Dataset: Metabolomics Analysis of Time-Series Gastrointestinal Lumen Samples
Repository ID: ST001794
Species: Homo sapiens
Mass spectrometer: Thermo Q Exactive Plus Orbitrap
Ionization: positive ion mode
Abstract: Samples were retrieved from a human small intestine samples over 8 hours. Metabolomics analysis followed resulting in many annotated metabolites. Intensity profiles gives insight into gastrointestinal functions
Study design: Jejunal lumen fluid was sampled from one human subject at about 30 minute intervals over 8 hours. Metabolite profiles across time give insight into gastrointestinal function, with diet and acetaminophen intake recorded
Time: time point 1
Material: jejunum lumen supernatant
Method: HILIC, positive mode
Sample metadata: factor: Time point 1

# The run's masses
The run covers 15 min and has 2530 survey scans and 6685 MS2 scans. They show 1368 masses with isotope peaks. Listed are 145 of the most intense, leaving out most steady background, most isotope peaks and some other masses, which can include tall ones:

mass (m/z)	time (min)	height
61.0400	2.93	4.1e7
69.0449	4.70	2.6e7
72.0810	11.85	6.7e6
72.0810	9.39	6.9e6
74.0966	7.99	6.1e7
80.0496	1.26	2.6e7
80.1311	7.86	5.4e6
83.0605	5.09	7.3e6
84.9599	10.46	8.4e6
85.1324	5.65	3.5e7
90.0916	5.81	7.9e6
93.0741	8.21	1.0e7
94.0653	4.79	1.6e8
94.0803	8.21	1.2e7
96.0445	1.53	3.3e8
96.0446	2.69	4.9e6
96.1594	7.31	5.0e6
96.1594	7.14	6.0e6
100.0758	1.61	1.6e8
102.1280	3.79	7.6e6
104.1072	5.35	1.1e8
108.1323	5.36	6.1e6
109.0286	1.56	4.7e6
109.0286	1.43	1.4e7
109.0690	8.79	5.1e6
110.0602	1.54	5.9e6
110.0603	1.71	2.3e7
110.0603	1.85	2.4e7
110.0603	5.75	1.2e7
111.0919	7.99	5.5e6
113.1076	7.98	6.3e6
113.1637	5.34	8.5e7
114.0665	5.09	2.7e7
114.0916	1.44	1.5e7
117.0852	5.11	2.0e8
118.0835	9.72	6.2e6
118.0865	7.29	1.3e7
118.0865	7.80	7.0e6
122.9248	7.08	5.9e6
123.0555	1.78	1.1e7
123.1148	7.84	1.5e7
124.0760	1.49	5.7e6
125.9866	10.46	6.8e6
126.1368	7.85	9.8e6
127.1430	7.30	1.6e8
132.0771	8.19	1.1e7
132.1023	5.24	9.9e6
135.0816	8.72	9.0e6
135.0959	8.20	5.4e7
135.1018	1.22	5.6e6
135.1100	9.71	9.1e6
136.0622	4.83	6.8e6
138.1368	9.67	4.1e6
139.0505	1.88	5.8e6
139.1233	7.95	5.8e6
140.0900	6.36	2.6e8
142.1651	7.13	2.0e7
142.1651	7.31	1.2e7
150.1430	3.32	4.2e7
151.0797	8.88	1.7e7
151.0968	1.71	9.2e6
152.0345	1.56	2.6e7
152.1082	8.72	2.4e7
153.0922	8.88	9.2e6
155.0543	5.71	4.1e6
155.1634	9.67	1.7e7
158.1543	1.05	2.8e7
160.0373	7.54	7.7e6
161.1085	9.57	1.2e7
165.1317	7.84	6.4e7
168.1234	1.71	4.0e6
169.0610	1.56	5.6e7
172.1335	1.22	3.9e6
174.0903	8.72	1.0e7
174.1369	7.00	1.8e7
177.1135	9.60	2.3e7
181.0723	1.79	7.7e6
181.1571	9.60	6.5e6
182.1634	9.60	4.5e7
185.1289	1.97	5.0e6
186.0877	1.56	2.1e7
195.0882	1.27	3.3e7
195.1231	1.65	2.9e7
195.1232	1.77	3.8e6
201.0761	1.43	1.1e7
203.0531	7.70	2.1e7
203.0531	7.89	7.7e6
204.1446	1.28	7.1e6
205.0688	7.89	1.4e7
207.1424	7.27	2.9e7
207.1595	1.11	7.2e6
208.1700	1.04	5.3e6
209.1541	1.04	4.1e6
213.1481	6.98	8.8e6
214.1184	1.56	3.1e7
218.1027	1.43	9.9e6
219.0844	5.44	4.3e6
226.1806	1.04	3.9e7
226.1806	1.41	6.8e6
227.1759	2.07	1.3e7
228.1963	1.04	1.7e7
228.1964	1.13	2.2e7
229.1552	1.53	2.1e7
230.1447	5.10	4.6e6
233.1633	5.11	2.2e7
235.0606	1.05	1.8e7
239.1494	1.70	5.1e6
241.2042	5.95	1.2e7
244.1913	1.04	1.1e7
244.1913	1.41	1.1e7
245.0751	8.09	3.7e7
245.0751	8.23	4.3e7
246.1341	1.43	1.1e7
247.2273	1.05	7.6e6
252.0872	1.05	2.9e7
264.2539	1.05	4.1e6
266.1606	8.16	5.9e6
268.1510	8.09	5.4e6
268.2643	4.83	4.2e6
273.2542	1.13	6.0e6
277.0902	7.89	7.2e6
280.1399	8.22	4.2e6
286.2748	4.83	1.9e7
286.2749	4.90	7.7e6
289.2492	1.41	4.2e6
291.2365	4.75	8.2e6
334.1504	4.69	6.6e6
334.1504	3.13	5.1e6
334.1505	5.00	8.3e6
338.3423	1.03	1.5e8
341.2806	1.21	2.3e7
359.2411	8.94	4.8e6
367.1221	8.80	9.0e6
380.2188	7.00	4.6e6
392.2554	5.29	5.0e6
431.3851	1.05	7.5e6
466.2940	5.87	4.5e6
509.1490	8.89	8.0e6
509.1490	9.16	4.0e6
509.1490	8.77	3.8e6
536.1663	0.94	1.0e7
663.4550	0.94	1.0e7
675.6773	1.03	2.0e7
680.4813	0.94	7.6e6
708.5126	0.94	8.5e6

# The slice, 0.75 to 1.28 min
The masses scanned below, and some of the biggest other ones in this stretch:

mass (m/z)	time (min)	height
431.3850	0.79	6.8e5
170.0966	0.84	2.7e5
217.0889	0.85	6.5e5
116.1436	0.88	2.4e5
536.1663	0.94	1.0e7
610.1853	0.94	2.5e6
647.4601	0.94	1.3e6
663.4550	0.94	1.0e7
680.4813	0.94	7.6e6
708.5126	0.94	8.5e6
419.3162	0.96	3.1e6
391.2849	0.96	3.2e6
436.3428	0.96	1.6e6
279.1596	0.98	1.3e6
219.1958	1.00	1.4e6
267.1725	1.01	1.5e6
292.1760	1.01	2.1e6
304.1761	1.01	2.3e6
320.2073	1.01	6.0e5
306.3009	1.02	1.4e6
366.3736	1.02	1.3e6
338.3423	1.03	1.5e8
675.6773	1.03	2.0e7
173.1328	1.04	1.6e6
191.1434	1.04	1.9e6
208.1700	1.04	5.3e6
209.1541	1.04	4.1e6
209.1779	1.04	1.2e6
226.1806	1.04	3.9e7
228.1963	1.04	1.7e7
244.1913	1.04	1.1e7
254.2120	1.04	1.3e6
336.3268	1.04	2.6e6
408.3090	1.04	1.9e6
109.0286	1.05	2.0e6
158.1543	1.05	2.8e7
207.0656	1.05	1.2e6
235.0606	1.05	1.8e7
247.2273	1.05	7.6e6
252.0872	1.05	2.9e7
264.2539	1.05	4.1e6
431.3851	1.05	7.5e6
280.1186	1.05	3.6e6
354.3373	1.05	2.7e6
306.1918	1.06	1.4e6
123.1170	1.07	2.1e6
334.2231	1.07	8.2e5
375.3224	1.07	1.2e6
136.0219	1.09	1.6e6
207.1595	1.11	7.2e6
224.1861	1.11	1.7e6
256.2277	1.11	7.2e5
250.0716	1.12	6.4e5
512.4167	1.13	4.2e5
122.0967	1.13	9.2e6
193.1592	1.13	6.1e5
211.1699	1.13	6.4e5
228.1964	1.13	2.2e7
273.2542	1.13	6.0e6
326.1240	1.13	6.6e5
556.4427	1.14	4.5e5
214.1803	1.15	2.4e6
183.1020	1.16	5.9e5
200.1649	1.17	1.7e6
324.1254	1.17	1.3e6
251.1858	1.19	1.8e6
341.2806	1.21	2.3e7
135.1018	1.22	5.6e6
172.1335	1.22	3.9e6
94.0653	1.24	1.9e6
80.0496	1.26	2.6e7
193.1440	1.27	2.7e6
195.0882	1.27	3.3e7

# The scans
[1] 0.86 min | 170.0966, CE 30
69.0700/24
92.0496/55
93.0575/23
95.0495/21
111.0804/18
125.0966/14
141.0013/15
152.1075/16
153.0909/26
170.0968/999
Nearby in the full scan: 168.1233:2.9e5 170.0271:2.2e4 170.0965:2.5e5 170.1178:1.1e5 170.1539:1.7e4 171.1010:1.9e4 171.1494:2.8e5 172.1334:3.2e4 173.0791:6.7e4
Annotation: The ion is C12H12N+.

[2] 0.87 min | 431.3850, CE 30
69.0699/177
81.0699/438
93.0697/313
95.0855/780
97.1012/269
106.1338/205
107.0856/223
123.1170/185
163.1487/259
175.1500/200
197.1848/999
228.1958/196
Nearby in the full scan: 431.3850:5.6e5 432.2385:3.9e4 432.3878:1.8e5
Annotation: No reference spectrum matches. No confident formula. Low-mass fragments fit 163.1487 C12H19+, 123.1170 C9H15+, 107.0856 C8H11+, 97.1012 C7H13+, 95.0855 C7H11+, 93.0697 C7H9+, 81.0699 C6H9+, 69.0699 C5H9+.

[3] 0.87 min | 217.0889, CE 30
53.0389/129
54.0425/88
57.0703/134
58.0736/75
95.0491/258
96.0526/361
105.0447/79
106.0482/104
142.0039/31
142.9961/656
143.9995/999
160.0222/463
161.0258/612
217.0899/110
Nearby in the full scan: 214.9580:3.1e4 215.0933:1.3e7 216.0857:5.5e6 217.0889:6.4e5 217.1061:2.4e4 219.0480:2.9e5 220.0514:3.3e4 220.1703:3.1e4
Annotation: Reads as magnesium adduct ion (MgC4H16N3O4Na+).

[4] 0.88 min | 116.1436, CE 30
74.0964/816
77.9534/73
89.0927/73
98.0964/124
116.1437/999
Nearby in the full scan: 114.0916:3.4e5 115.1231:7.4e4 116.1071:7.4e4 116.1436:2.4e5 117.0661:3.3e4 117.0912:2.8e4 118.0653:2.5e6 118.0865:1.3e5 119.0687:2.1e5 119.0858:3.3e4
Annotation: C7H18N+; most likely C7H17N as [M+H]+. No structure assigned. A better scan would help confirm this.
Peak assignments:
  m/z 116.1437 C7H18N+ (precursor)
  m/z 74.0964 C4H12N+
Candidates for C7H17N [M+H]+, with the chance of each:
  CCCN(CC)CC 0.20
  Heptylamine, CCCCCCCN 0.05
  N-methyl-N-propan-2-ylpropan-2-amine, CC(C)N(C)C(C)C 0.03
  not listed 0.72

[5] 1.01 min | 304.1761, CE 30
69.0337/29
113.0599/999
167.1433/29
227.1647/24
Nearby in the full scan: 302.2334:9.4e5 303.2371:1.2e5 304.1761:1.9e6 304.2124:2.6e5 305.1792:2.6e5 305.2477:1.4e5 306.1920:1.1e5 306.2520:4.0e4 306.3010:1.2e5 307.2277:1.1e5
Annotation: [M+NH4]+ of C14H22O6, probably C=C(C)C(=O)OCCOCCOCCOC(=O)C(=C)C. Class: Carboxylic acids and derivatives.
Peak assignments:
  m/z 113.0599 C6H9O2+
Candidates for C14H22O6 [M+NH4]+, with the chance of each:
  C=C(C)C(=O)OCCOCCOCCOC(=O)C(=C)C 0.74
  not listed 0.26

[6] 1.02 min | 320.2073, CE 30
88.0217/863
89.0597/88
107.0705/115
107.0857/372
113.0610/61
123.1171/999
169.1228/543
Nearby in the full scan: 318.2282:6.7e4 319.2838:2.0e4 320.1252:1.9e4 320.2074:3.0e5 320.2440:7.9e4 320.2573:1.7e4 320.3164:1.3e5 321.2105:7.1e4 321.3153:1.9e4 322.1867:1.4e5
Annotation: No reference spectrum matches. No confident formula. Low-mass fragments fit 169.1228 C10H17O2+, 123.1171 C9H15+, 107.0857 C8H11+, 107.0705 C4H11O3+, 89.0597 C4H9O2+.

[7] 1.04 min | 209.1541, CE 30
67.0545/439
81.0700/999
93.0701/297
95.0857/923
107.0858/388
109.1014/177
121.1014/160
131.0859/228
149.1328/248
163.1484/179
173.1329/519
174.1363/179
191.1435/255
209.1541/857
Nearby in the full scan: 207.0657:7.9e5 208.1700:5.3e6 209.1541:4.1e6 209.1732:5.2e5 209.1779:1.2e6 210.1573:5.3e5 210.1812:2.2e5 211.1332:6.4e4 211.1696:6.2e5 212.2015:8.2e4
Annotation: The ion is C13H21O2+.
Peak assignments:
  m/z 209.1541 C13H21O2+ (precursor)
  m/z 191.1435 C13H19O+
  m/z 173.1329 C13H17+
  m/z 163.1484 C12H19+
  m/z 149.1328 C11H17+
  m/z 131.0859 C10H11+
  m/z 121.1014 C9H13+
  m/z 109.1014 C8H13+
  m/z 107.0858 C8H11+
  m/z 95.0857 C7H11+
  m/z 93.0701 C7H9+
  m/z 81.0700 C6H9+
  m/z 67.0545 C5H7+

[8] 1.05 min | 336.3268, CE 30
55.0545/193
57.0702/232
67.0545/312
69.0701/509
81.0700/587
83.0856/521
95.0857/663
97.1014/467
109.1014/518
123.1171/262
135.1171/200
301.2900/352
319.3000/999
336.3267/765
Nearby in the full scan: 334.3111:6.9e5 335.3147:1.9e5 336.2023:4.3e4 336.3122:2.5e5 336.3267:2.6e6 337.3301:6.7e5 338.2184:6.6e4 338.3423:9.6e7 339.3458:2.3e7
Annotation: The ion is C22H42NO+.
Peak assignments:
  m/z 336.3267 C22H42NO+ (precursor)
  m/z 319.3000 C22H39O+
  m/z 301.2900 C22H37+
  m/z 135.1171 C10H15+
  m/z 123.1171 C9H15+
  m/z 109.1014 C8H13+
  m/z 97.1014 C7H13+
  m/z 95.0857 C7H11+
  m/z 83.0856 C6H11+
  m/z 81.0700 C6H9+
  m/z 69.0701 C5H9+
  m/z 67.0545 C5H7+
  m/z 57.0702 C4H9+
  m/z 55.0545 C4H7+

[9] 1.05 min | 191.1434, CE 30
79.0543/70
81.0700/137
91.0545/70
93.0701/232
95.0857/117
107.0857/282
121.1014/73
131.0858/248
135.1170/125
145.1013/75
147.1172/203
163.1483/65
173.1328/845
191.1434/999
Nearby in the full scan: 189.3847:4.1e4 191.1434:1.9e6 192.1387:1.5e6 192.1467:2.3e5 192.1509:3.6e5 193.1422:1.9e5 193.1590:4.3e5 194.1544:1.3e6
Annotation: Appears at about the same time as scan 7, and together they fit one molecule, C13H20O2, as [M+H]+ there and [M+H-H2O]+ here. So this ion is probably C13H19O+.
Peak assignments:
  m/z 191.1434 C13H19O+ (precursor)
  m/z 173.1328 C13H17+
  m/z 163.1483 C12H19+
  m/z 147.1172 C11H15+
  m/z 145.1013 C11H13+
  m/z 135.1170 C10H15+
  m/z 131.0858 C10H11+
  m/z 121.1014 C9H13+
  m/z 107.0857 C8H11+
  m/z 95.0857 C7H11+
  m/z 93.0701 C7H9+
  m/z 91.0545 C7H7+
  m/z 81.0700 C6H9+
  m/z 79.0543 C6H7+

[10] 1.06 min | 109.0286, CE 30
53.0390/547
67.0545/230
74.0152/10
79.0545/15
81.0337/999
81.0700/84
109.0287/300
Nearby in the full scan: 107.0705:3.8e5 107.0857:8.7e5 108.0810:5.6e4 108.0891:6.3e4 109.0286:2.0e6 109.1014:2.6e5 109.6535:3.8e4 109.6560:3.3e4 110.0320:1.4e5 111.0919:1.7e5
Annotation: The ion is C6H5O2+. May be an in-source fragment.
Peak assignments:
  m/z 109.0287 C6H5O2+ (precursor)
  m/z 81.0337 C5H5O+
  m/z 53.0390 C4H5+

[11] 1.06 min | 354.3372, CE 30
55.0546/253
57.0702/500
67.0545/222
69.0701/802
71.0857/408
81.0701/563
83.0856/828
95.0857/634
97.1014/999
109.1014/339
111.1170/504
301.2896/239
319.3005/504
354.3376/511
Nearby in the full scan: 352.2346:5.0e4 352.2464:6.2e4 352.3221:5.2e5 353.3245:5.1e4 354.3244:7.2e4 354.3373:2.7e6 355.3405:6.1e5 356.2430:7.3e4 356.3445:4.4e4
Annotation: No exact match. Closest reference: FA 22:1 amide ([M+H]+ 338.3417), shifted by +15.9949 (+O). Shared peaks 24, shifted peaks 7. That gives C22H43NO2 ([M+H]+). Most simply an extra oxygen (hydroxylated or oxidized form), position undetermined. The link is tentative.
Peak assignments:
  m/z 354.3376 C22H44NO2+ (precursor)
  m/z 319.3005 C22H39O+
  m/z 111.1170 C8H15+
  m/z 109.1014 C8H13+
  m/z 97.1014 C7H13+
  m/z 95.0857 C7H11+
  m/z 83.0856 C6H11+
  m/z 81.0701 C6H9+
  m/z 71.0857 C5H11+
  m/z 69.0701 C5H9+
  m/z 67.0545 C5H7+
  m/z 57.0702 C4H9+
  m/z 55.0546 C4H7+

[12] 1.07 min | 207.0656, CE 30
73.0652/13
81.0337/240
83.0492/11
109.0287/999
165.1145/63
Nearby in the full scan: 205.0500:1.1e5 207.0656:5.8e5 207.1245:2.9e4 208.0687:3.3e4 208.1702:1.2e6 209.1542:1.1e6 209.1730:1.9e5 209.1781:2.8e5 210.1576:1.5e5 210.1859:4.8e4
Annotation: The ion is C11H11O4+.
Peak assignments:
  m/z 109.0287 C6H5O2+
  m/z 81.0337 C5H5O+

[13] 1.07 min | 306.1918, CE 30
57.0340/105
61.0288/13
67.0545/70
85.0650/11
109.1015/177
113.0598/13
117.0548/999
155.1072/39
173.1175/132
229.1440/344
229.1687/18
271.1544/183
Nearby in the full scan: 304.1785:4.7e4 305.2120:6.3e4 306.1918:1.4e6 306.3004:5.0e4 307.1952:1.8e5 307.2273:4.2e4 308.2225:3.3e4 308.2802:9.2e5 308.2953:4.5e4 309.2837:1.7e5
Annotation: The ion is C14H28NO6+.
Peak assignments:
  m/z 271.1544 C14H23O5+
  m/z 229.1440 C12H21O4+
  m/z 173.1175 C9H17O3+
  m/z 117.0548 C5H9O3+
  m/z 109.1015 C8H13+
  m/z 67.0545 C5H7+
  m/z 57.0340 C3H5O+

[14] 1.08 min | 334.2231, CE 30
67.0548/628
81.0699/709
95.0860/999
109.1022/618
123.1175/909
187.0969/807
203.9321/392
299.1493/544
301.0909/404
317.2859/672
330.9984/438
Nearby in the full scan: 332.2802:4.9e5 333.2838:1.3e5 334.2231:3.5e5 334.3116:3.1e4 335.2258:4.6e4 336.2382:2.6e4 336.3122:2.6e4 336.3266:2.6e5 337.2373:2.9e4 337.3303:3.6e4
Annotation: Ion formula probably C16H32NO6+.
Peak assignments:
  m/z 187.0969 C9H15O4+
  m/z 123.1175 C9H15+
  m/z 109.1022 C8H13+
  m/z 95.0860 C7H11+
  m/z 81.0699 C6H9+
  m/z 67.0548 C5H7+

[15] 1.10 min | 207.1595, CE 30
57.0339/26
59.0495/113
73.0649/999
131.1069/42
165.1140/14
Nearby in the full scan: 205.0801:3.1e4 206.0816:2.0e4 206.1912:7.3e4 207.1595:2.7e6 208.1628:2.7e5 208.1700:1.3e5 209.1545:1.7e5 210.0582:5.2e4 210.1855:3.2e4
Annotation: C10H23O4+; most likely C10H22O4 as [M+H]+. No structure assigned. Class: Organooxygen compounds.
Peak assignments:
  m/z 131.1069 C7H15O2+
  m/z 73.0649 C4H9O+
  m/z 59.0495 C3H7O+
Candidates for C10H22O4 [M+H]+, with the chance of each:
  COCC(C)OCC(C)OCC(C)O 0.37
  2-[2-(2-methoxypropoxy)propoxy]propan-1-ol, COC(C)COC(C)COC(C)CO 0.07
  1-[2-(2-methoxypropoxy)propoxy]propan-2-ol, COC(C)COC(C)COCC(C)O 0.05
  not listed 0.51

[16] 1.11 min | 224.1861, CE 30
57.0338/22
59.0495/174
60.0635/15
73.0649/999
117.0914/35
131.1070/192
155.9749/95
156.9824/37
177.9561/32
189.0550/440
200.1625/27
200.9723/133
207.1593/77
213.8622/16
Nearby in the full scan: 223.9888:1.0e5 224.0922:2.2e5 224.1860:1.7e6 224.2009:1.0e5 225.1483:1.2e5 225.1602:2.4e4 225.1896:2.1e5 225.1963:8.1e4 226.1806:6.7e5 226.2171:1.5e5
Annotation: Elutes with scan 15, and together they fit one molecule, C10H22O4, as [M+H]+ there and [M+NH4]+ here. The ion is then C10H26NO4+.
Peak assignments:
  m/z 207.1593 C10H23O4+
  m/z 131.1070 C7H15O2+
  m/z 73.0649 C4H9O+
  m/z 59.0495 C3H7O+
Candidates for C10H22O4 [M+NH4]+, with the chance of each:
  COCC(C)OCC(C)OCC(C)O 0.25
  not listed 0.75

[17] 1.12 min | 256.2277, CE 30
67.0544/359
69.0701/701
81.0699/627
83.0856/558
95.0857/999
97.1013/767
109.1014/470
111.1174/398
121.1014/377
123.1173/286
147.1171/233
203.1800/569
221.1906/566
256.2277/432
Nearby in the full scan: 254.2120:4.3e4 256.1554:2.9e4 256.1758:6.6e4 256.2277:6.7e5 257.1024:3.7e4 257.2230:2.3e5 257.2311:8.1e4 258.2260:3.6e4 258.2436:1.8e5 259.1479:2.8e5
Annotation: The ion is C15H30NO2+.
Peak assignments:
  m/z 256.2277 C15H30NO2+ (precursor)
  m/z 221.1906 C15H25O+
  m/z 203.1800 C15H23+
  m/z 123.1173 C9H15+
  m/z 121.1014 C9H13+
  m/z 111.1174 C8H15+
  m/z 109.1014 C8H13+
  m/z 97.1013 C7H13+
  m/z 95.0857 C7H11+
  m/z 83.0856 C6H11+
  m/z 81.0699 C6H9+
  m/z 69.0701 C5H9+
  m/z 67.0544 C5H7+

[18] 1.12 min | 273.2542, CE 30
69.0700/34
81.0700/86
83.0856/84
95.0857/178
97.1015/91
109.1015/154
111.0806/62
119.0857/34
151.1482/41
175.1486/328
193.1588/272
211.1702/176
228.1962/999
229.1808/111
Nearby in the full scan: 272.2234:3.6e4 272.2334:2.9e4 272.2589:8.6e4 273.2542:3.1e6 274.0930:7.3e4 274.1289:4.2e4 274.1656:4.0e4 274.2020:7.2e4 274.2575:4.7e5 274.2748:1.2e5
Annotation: The ion is C15H33N2O2+. Another ion of the same compound would help confirm this.
Peak assignments:
  m/z 228.1962 C13H26NO2+
  m/z 111.0806 C7H11O+
  m/z 109.1015 C8H13+
  m/z 97.1015 C7H13+
  m/z 95.0857 C7H11+
  m/z 83.0856 C6H11+
  m/z 81.0700 C6H9+

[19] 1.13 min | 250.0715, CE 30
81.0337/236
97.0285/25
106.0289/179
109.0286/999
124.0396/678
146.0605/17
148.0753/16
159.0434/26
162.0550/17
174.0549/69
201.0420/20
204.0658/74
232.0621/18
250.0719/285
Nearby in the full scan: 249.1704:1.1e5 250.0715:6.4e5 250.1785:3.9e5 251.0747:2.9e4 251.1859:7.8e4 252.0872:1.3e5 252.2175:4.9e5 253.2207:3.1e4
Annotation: C12H12NO5+ fits the precursor's mass; [M+H]+ of C12H11NO5. Structure not assigned.
Peak assignments:
  m/z 250.0719 C12H12NO5+ (precursor)
  m/z 204.0658 C11H10NO3+
  m/z 174.0549 C10H8NO2+
  m/z 124.0396 C6H6NO2+
  m/z 109.0286 C6H5O2+
  m/z 106.0289 C6H4NO+
  m/z 81.0337 C5H5O+

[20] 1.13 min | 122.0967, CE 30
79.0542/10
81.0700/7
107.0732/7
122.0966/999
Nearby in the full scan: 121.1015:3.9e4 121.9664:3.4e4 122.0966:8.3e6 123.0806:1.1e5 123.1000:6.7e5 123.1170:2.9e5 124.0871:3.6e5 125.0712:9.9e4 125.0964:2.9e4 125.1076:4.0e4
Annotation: The ion is C8H12N+. Class: Pyridines and derivatives.
Peak assignments:
  m/z 122.0966 C8H12N+ (precursor)
  m/z 107.0732 C7H9N+•
  m/z 81.0700 C6H9+
  m/z 79.0542 C6H7+

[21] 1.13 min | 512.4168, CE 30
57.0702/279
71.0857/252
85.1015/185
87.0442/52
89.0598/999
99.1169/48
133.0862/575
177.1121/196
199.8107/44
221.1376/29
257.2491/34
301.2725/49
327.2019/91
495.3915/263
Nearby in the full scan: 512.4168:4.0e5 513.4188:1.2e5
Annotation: [M+NH4]+ of C26H54O8; a weak lead is Dodecylheptaglycol, CCCCCCCCCCCCOCCOCCOCCOCCOCCOCCOCCO or something close to it. Class: Organooxygen compounds.
Peak assignments:
  m/z 495.3915 C26H55O8+
  m/z 327.2019 C14H31O8+
  m/z 177.1121 C8H17O4+
  m/z 133.0862 C6H13O3+
  m/z 99.1169 C7H15+
  m/z 89.0598 C4H9O2+
  m/z 87.0442 C4H7O2+
  m/z 85.1015 C6H13+
  m/z 71.0857 C5H11+
  m/z 57.0702 C4H9+

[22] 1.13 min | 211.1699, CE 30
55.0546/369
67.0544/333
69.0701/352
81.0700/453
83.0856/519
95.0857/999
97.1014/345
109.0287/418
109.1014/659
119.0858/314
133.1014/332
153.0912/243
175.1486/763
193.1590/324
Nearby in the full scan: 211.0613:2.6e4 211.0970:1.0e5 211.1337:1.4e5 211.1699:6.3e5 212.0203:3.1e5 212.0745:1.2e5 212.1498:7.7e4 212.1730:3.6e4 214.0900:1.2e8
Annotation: The ion is C13H23O2+.
Peak assignments:
  m/z 193.1590 C13H21O+
  m/z 175.1486 C13H19+
  m/z 153.0912 C9H13O2+
  m/z 133.1014 C10H13+
  m/z 109.1014 C8H13+
  m/z 97.1014 C7H13+
  m/z 95.0857 C7H11+
  m/z 83.0856 C6H11+
  m/z 81.0700 C6H9+
  m/z 69.0701 C5H9+
  m/z 67.0544 C5H7+
  m/z 55.0546 C4H7+

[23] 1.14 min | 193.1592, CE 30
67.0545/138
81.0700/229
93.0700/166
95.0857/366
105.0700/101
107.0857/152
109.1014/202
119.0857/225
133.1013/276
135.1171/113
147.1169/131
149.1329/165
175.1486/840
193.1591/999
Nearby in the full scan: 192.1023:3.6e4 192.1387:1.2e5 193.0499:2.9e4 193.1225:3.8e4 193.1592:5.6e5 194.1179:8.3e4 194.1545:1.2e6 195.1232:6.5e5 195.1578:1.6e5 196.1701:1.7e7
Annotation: Appears at about the same time as scan 22, and together they fit one molecule, C13H22O2, as [M+H]+ there and [M+H-H2O]+ here. So this ion is probably C13H21O+.
Peak assignments:
  m/z 193.1591 C13H21O+ (precursor)
  m/z 175.1486 C13H19+
  m/z 149.1329 C11H17+
  m/z 147.1169 C11H15+
  m/z 135.1171 C10H15+
  m/z 133.1013 C10H13+
  m/z 119.0857 C9H11+
  m/z 109.1014 C8H13+
  m/z 107.0857 C8H11+
  m/z 105.0700 C8H9+
  m/z 95.0857 C7H11+
  m/z 93.0700 C7H9+
  m/z 81.0700 C6H9+
  m/z 67.0545 C5H7+

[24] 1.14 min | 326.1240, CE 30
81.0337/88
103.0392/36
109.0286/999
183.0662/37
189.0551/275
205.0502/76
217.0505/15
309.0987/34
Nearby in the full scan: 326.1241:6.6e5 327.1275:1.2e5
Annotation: C15H20NO7+; most likely C15H16O7 as [M+NH4]+. No structure assigned. Class: Organooxygen compounds.
Peak assignments:
  m/z 205.0502 C11H9O4+
  m/z 189.0551 C11H9O3+
  m/z 109.0286 C6H5O2+
  m/z 81.0337 C5H5O+

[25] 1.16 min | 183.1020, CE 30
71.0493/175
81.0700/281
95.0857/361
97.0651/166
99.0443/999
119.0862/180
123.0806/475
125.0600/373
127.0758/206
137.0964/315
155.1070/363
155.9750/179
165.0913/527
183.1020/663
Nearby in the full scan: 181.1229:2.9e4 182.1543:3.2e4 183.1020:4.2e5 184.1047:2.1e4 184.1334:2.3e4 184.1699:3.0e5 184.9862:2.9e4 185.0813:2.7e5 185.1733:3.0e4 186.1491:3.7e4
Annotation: The ion is C10H15O3+.
Peak assignments:
  m/z 183.1020 C10H15O3+ (precursor)
  m/z 165.0913 C10H13O2+
  m/z 155.1070 C9H15O2+
  m/z 137.0964 C9H13O+
  m/z 127.0758 C7H11O2+
  m/z 125.0600 C7H9O2+
  m/z 123.0806 C8H11O+
  m/z 119.0862 C9H11+
  m/z 99.0443 C5H7O2+
  m/z 97.0651 C6H9O+
  m/z 95.0857 C7H11+
  m/z 81.0700 C6H9+
  m/z 71.0493 C4H7O+

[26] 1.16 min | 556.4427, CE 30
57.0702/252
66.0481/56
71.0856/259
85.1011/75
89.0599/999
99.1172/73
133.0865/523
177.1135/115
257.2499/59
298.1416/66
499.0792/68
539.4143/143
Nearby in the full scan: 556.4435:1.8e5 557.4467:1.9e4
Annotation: [M+NH4]+ of C28H58O9; probably Octaethylene glycol monododecyl ether, CCCCCCCCCCCCOCCOCCOCCOCCOCCOCCOCCOCCO or a near isomer. Class: Organooxygen compounds.
Peak assignments:
  m/z 177.1135 C8H17O4+
  m/z 133.0865 C6H13O3+
  m/z 99.1172 C7H15+
  m/z 89.0599 C4H9O2+
  m/z 85.1011 C6H13+
  m/z 71.0856 C5H11+
  m/z 57.0702 C4H9+

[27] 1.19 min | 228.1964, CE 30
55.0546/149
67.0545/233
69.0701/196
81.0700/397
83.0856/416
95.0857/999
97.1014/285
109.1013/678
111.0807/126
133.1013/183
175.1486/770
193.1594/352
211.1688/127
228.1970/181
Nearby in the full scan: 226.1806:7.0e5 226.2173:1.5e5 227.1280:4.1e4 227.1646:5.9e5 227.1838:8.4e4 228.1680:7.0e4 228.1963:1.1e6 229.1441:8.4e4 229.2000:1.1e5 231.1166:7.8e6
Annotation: Comes out with scan 22, and together they fit one molecule, C13H22O2, as [M+H]+ there and [M+NH4]+ here. The ion is then C13H26NO2+.
Peak assignments:
  m/z 228.1970 C13H26NO2+ (precursor)
  m/z 211.1688 C13H23O2+
  m/z 193.1594 C13H21O+
  m/z 175.1486 C13H19+
  m/z 133.1013 C10H13+
  m/z 111.0807 C7H11O+
  m/z 109.1013 C8H13+
  m/z 97.1014 C7H13+
  m/z 95.0857 C7H11+
  m/z 83.0856 C6H11+
  m/z 81.0700 C6H9+
  m/z 69.0701 C5H9+
  m/z 67.0545 C5H7+
  m/z 55.0546 C4H7+

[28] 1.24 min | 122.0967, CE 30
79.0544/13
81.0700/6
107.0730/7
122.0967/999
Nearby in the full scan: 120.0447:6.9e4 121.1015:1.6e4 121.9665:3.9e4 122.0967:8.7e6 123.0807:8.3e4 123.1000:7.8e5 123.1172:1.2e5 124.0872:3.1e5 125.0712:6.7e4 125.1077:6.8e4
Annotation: The ion is C8H12N+.
Peak assignments:
  m/z 122.0967 C8H12N+ (precursor)
  m/z 107.0730 C7H9N+•
  m/z 81.0700 C6H9+
  m/z 79.0544 C6H7+

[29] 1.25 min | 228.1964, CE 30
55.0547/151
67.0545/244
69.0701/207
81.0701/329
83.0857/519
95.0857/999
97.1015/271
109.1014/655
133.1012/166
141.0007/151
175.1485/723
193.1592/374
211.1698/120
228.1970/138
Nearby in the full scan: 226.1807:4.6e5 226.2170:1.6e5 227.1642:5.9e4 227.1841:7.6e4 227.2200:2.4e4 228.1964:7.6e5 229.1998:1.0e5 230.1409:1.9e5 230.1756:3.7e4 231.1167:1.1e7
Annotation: Appears at about the same time as scan 22, and together they fit one molecule, C13H22O2, as [M+H]+ there and [M+NH4]+ here. That would make the ion C13H26NO2+.
Peak assignments:
  m/z 228.1970 C13H26NO2+ (precursor)
  m/z 211.1698 C13H23O2+
  m/z 193.1592 C13H21O+
  m/z 175.1485 C13H19+
  m/z 133.1012 C10H13+
  m/z 109.1014 C8H13+
  m/z 97.1015 C7H13+
  m/z 95.0857 C7H11+
  m/z 83.0857 C6H11+
  m/z 81.0701 C6H9+
  m/z 69.0701 C5H9+
  m/z 67.0545 C5H7+
  m/z 55.0547 C4H7+

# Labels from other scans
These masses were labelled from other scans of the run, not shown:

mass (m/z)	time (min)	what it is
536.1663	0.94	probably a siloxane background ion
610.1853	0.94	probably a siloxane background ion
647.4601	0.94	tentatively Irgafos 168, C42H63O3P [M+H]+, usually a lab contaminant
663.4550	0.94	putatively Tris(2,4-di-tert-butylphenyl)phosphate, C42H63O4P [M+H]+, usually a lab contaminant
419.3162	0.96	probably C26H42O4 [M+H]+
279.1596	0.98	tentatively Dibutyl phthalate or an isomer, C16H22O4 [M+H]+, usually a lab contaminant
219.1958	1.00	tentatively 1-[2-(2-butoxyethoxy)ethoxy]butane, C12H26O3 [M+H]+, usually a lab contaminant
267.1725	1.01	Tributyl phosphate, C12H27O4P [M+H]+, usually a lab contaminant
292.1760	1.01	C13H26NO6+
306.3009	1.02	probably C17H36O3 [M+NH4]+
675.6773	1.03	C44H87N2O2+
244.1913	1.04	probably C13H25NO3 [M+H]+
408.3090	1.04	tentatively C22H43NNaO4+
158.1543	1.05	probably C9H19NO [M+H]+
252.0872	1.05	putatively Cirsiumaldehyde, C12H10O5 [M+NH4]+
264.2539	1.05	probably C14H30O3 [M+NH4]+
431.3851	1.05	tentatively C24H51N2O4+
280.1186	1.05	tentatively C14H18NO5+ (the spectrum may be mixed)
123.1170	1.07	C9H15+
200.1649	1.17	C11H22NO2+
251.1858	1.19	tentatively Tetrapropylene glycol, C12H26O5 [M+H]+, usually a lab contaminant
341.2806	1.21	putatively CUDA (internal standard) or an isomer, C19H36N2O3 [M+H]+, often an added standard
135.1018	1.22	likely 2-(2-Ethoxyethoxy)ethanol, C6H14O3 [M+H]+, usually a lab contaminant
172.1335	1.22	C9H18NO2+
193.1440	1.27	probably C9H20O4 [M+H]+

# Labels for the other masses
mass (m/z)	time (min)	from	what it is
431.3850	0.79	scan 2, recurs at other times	unassigned (perhaps background, or a peak's tail)
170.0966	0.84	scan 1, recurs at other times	probably C12H12N+ (perhaps background, or a peak's tail)
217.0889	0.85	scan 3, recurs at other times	probably a magnesium adduct ion (perhaps background, or a peak's tail)
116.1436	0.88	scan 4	probably C7H17N [M+H]+
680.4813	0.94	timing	probably [M+NH4]+ of the molecule that gives 663.4550 (putatively Tris(2,4-di-tert-butylphenyl)phosphate), usually a lab contaminant
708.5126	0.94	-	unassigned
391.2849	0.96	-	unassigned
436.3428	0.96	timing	probably [M+NH4]+ of the molecule that gives 419.3162 (C26H42O4)
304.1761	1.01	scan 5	likely C=C(C)C(=O)OCCOCCOCCOC(=O)C(=C)C, C14H22O6 [M+NH4]+, usually a lab contaminant
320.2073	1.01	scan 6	unassigned
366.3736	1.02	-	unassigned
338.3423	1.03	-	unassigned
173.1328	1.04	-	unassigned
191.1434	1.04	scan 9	C13H19O+
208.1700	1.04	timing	probably [M+H-2H2O]+ of the molecule that gives 244.1913 (C13H25NO3)
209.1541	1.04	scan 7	C13H21O2+
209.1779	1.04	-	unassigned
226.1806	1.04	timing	probably [M+H-H2O]+ of the molecule that gives 244.1913 (C13H25NO3)
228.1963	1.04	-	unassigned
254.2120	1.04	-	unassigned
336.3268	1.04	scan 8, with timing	probably [M+H-H2O]+ of the molecule that gives 354.3373 (C22H43NO2)
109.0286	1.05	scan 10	C6H5O2+
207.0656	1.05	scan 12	C11H11O4+
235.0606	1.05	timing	probably [M+H]+ of the molecule that gives 252.0872 (putatively Cirsiumaldehyde)
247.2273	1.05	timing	probably [M+H]+ of the molecule that gives 264.2539 (C14H30O3)
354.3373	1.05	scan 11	probably C22H43NO2 [M+H]+
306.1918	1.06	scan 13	C14H28NO6+
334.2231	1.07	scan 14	tentatively C16H32NO6+
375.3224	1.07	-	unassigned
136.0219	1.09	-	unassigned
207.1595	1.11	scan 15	probably C10H22O4 [M+H]+
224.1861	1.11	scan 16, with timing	probably [M+NH4]+ of the molecule that gives 207.1595 (C10H22O4)
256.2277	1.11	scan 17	C15H30NO2+
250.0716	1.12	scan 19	probably C12H11NO5 [M+H]+
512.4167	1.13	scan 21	tentatively Dodecylheptaglycol or an isomer, C26H54O8 [M+NH4]+, usually a lab contaminant
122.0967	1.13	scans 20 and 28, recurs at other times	C8H12N+ (perhaps background, or a peak's tail)
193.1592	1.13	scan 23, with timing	probably [M+H-H2O]+ of the molecule that gives 228.1964 (C13H22O2)
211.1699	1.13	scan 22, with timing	probably [M+H]+ of the molecule that gives 228.1964 (C13H22O2)
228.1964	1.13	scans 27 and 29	C13H26NO2+, which with 211.1699 and 193.1592 fits [M+NH4]+ of C13H22O2
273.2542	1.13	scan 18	probably C15H33N2O2+
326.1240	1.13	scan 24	probably C15H16O7 [M+NH4]+
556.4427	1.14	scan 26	likely Octaethylene glycol monododecyl ether or an isomer, C28H58O9 [M+NH4]+, usually a lab contaminant
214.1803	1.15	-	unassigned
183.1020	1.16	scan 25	C10H15O3+
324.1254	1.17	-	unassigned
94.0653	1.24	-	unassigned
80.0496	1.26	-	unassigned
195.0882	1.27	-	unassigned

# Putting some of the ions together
- At 0.94 min, 2 masses probably come from one molecule, putatively Tris(2,4-di-tert-butylphenyl)phosphate (C42H63O4P), usually a lab contaminant: 663.4550 [M+H]+ and 680.4813 [M+NH4]+.
- At 0.96 min, 2 masses probably come from one molecule, C26H42O4: 419.3162 [M+H]+ and 436.3428 [M+NH4]+.
- At 1.04 min, 3 masses probably come from one molecule, C13H25NO3: 244.1913 [M+H]+, 226.1806 [M+H-H2O]+ and 208.1700 [M+H-2H2O]+.
- At 1.05 min, 2 masses probably come from one molecule, putatively Cirsiumaldehyde (C12H10O5): 252.0872 [M+NH4]+ and 235.0606 [M+H]+.
- At 1.05 min, 2 masses probably come from one molecule, C14H30O3: 264.2539 [M+NH4]+ and 247.2273 [M+H]+.
- At 1.05 min, 2 masses probably come from one molecule, C22H43NO2: 354.3373 [M+H]+ and 336.3268 [M+H-H2O]+.
- At 1.11 min, 2 masses probably come from one molecule, C10H22O4: 207.1595 [M+H]+ and 224.1861 [M+NH4]+.
- At 1.13 min, 3 masses probably come from one molecule, C13H22O2: 228.1964 [M+NH4]+, 211.1699 [M+H]+ and 193.1592 [M+H-H2O]+.